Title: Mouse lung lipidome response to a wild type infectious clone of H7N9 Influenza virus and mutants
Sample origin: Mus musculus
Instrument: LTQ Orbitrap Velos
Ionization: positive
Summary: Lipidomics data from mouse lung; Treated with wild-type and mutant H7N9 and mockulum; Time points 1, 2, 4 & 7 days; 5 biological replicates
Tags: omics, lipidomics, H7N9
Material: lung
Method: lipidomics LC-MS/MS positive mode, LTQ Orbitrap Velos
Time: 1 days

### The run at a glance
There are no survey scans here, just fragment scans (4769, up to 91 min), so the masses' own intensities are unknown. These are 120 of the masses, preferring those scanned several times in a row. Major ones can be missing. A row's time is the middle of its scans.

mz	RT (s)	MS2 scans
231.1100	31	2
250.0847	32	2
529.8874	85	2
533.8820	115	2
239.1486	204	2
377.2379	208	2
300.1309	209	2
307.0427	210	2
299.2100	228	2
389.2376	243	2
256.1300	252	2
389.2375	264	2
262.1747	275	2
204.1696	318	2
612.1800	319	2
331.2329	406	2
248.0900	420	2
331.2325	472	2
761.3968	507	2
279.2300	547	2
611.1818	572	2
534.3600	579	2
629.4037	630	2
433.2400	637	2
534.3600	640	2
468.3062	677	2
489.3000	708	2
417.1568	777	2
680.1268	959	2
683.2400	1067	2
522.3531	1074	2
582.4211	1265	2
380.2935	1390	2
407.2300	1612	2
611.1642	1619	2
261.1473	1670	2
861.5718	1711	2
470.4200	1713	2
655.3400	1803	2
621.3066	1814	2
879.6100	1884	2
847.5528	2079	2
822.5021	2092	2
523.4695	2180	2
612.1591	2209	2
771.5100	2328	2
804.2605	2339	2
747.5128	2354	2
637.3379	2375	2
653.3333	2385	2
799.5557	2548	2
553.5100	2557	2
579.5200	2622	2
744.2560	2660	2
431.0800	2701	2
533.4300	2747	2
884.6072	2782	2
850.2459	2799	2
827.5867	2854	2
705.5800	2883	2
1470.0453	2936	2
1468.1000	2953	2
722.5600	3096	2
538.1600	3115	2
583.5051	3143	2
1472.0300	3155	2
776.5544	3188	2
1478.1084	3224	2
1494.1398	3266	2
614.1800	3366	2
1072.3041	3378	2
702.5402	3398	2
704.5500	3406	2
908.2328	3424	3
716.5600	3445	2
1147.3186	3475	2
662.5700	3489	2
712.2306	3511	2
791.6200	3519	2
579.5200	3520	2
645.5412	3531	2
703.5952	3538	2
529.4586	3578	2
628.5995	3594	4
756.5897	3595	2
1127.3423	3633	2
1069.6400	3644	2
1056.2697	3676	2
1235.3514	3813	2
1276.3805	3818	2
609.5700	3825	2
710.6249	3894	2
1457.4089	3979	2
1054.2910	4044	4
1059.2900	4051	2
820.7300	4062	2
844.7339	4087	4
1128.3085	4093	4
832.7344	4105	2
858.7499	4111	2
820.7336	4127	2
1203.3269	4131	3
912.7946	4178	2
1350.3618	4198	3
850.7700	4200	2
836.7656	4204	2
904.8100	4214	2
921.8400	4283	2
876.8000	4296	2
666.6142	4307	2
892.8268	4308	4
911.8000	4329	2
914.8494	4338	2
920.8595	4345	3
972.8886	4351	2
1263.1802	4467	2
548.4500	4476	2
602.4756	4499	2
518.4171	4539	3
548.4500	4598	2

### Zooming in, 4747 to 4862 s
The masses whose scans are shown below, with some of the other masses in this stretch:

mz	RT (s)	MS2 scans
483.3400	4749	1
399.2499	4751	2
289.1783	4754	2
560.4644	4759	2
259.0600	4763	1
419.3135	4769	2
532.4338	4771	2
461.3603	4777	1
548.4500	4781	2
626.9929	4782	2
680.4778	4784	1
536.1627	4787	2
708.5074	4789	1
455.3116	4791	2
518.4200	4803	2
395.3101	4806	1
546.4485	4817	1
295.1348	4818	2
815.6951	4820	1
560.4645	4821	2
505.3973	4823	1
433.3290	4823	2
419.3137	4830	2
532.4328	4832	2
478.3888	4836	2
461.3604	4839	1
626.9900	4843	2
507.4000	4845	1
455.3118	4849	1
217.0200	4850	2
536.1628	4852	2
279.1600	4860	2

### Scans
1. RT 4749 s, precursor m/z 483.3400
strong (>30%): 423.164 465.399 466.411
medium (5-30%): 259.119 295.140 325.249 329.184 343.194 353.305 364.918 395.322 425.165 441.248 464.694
Tentative composition C29H48NaO4+. Another ion of the same compound would help confirm this.

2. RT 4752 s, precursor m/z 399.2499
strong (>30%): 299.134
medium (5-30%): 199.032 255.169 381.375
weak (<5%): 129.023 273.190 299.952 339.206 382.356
Ion formula C18H40O7P+; adduct and structure open. A better scan would help confirm this. Much of the strong signal is not assigned to this ion.

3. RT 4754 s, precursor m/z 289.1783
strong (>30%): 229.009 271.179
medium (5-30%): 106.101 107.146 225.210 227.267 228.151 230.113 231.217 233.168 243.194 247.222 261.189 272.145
Ion formula C18H25O3+; adduct and structure open. A better scan would help confirm this. Much of the strong signal is not assigned to this ion.

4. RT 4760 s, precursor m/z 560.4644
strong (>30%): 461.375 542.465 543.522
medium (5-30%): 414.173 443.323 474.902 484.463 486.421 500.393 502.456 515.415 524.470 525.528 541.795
Tentative composition C35H62NO4+. A better scan would help confirm this.

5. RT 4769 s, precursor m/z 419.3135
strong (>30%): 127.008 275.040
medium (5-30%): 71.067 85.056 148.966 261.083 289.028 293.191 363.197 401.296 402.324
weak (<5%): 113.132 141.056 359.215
Ion formula C26H43O4+; adduct and structure open. A better scan would help confirm this. Much of the strong signal is not assigned to this ion.

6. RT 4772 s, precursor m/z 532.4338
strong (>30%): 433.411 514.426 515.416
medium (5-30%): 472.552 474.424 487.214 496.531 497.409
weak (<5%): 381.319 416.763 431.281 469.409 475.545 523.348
Tentative composition C33H58NO4+.

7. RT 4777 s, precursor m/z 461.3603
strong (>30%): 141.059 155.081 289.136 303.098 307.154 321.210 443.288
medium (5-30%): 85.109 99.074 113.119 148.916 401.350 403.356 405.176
Ion formula C29H49O4+; adduct and structure open. A better scan would help confirm this. Much of the strong signal is not assigned to this ion.

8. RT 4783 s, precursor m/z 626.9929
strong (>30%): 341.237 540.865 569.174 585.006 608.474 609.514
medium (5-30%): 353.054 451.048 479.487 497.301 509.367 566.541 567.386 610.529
Likely inorganic or metal-containing ion. A better scan would help confirm this.

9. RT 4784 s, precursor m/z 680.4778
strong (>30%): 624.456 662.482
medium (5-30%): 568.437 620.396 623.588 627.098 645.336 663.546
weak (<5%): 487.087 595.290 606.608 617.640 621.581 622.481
Tentative composition C42H67NO4P+. Another ion of the same compound would help confirm this. Much of the strong signal is not assigned to this ion.

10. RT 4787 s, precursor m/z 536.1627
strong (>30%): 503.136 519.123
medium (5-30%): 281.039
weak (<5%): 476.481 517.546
Likely siloxane background ion. A better scan would help confirm this.

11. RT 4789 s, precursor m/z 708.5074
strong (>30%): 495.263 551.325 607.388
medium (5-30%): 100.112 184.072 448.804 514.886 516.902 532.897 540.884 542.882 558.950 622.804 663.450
Losses from the precursor: C2H7N to 663.450. By mass alone: 100.112 C6H14N+.

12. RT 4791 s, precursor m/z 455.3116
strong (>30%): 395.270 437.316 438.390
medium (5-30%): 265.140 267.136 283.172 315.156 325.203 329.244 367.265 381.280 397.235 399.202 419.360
Tentative composition C27H44NaO4+. A better scan would help confirm this.

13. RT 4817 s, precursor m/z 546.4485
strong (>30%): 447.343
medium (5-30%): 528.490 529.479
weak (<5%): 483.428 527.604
Tentative composition C34H60NO4+.
Annotated peaks:
  447.343 C28H47O4+ (loss of C6H13N)

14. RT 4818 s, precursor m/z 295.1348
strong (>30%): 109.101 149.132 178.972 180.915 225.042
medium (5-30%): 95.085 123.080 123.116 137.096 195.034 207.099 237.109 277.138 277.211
By mass alone: 149.132 C11H17+, 137.096 C9H13O+, 123.116 C9H15+, 123.080 C8H11O+, 109.101 C8H13+, 95.085 C7H11+.

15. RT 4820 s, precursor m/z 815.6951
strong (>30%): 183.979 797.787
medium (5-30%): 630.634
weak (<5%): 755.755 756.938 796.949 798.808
Tentative composition C47H96N2O6P+. A better scan would help confirm this.

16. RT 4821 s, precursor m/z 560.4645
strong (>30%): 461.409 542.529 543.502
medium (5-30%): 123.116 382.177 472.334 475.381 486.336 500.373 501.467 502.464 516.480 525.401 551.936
Tentative composition C35H62NO4+. A better scan would help confirm this. Much of the strong signal is not assigned to this ion.

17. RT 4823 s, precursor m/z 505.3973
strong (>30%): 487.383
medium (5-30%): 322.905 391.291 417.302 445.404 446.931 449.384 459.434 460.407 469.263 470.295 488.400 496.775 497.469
Tentative composition C30H53N2O4+.

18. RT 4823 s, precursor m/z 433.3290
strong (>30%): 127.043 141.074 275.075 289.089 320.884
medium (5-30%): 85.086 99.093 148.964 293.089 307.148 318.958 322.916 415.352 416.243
Tentative composition C27H45O4+. Another ion of the same compound would help confirm this. Much of the strong signal is not assigned to this ion.

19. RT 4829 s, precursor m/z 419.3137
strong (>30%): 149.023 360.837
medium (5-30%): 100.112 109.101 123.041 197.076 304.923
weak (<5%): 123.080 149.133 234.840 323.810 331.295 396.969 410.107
Tentatively Diisononyl phthalate, CC(C)CCCCCCOC(=O)c1ccccc1C(=O)OCCCCCCC(C)C or a related isomer (C26H42O4, [M+H]+).
Chance of each structure for C26H42O4 [M+H]+:
  Diisononyl phthalate, CC(C)CCCCCCOC(=O)c1ccccc1C(=O)OCCCCCCC(C)C (0.49)
  something else (0.51)
Annotated peaks:
  109.101 C8H13+
  123.080 C8H11O+
  149.023 C8H5O3+

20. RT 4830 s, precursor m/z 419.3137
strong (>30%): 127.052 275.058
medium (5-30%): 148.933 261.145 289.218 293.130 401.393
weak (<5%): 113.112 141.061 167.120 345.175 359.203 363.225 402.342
Tentative composition C26H43O4+. A better scan would help confirm this. Much of the strong signal is not assigned to this ion.

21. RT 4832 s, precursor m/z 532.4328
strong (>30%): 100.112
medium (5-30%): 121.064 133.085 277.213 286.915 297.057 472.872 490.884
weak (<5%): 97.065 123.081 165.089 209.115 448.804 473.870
Tentative composition C33H58NO4+. A better scan would help confirm this.
Annotated peaks:
  97.065 C6H9O+
  100.112 C6H14N+
  121.064 C8H9O+

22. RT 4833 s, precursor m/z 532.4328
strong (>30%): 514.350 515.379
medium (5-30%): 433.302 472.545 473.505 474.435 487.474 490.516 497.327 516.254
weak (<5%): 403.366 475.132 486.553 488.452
Tentative composition C33H58NO4+. A better scan would help confirm this. Much of the strong signal is not assigned to this ion.

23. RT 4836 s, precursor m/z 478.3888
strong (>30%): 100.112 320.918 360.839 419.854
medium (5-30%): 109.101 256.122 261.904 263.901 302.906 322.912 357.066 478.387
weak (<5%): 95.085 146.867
By mass alone: 109.101 C8H13+, 100.112 C6H14N+.

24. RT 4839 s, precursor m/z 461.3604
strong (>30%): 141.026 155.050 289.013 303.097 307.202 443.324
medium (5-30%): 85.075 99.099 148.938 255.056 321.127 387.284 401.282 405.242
Ion formula C29H49O4+; adduct and structure open. A better scan would help confirm this. Much of the strong signal is not assigned to this ion.

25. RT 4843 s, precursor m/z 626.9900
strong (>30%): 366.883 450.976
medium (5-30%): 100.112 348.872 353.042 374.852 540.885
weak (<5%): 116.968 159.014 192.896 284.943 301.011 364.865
Likely inorganic or metal-containing ion.

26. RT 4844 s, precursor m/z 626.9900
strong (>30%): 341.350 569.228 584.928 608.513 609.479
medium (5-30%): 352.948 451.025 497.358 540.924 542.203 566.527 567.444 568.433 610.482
Likely inorganic or metal-containing ion. A better scan would help confirm this.

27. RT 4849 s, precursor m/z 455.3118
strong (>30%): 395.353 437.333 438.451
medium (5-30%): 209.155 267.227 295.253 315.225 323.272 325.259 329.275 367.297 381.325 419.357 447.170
Tentative composition C27H44NaO4+. A better scan would help confirm this.

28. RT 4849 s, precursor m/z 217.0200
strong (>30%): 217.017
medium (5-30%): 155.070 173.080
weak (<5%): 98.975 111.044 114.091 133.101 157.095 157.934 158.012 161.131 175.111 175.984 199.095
Not annotated.

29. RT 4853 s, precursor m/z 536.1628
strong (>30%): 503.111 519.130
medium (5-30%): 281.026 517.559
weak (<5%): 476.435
Likely siloxane background ion. A better scan would help confirm this.

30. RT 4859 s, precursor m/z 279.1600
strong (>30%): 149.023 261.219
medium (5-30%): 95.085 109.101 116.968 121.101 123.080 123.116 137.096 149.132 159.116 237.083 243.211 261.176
By mass alone: 159.116 C12H15+, 149.132 C11H17+, 137.096 C9H13O+, 123.116 C9H15+, 121.101 C9H13+, 109.101 C8H13+, 95.085 C7H11+.

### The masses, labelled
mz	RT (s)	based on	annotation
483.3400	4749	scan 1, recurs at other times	tentatively C29H48NaO4+ (perhaps background, or a peak's tail)
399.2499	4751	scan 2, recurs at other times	probably C18H40O7P+ (the spectrum may be mixed) (perhaps background, or a peak's tail)
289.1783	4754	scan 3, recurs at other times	probably C18H25O3+ (the spectrum may be mixed) (perhaps background, or a peak's tail)
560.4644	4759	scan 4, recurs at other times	tentatively C35H62NO4+ (perhaps background, or a peak's tail)
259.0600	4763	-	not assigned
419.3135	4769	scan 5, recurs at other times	probably C26H43O4+ (the spectrum may be mixed) (perhaps background, or a peak's tail)
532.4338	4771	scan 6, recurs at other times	tentatively C33H58NO4+ (perhaps background, or a peak's tail)
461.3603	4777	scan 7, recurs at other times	probably C29H49O4+ (the spectrum may be mixed) (perhaps background, or a peak's tail)
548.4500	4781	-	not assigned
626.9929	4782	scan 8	probably an inorganic or metal-containing ion
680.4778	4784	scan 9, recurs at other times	tentatively C42H67NO4P+ (the spectrum may be mixed) (perhaps background, or a peak's tail)
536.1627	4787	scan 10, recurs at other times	probably a siloxane background ion (perhaps background, or a peak's tail)
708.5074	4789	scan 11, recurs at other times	not assigned (perhaps background, or a peak's tail)
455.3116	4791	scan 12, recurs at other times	tentatively C27H44NaO4+ (perhaps background, or a peak's tail)
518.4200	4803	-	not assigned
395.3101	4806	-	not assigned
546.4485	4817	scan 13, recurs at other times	tentatively C34H60NO4+ (perhaps background, or a peak's tail)
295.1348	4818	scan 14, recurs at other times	not assigned (perhaps background, or a peak's tail)
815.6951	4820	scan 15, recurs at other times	tentatively C47H96N2O6P+ (perhaps background, or a peak's tail)
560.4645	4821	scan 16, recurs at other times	tentatively C35H62NO4+ (the spectrum may be mixed) (perhaps background, or a peak's tail)
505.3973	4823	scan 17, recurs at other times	tentatively C30H53N2O4+ (perhaps background, or a peak's tail)
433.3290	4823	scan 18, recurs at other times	tentatively C27H45O4+ (the spectrum may be mixed) (perhaps background, or a peak's tail)
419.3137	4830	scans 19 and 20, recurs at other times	tentatively Diisononyl phthalate or an isomer, C26H42O4 [M+H]+, usually a lab contaminant (perhaps background, or a peak's tail)
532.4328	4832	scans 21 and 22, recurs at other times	tentatively C33H58NO4+ (perhaps background, or a peak's tail)
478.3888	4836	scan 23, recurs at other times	not assigned (perhaps background, or a peak's tail)
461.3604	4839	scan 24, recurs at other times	probably C29H49O4+ (the spectrum may be mixed) (perhaps background, or a peak's tail)
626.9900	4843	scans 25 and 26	probably an inorganic or metal-containing ion
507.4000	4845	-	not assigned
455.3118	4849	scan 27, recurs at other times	tentatively C27H44NaO4+ (perhaps background, or a peak's tail)
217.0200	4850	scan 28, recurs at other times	not assigned (perhaps background, or a peak's tail)
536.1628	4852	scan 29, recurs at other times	probably a siloxane background ion (perhaps background, or a peak's tail)
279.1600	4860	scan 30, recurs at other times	not assigned (perhaps background, or a peak's tail)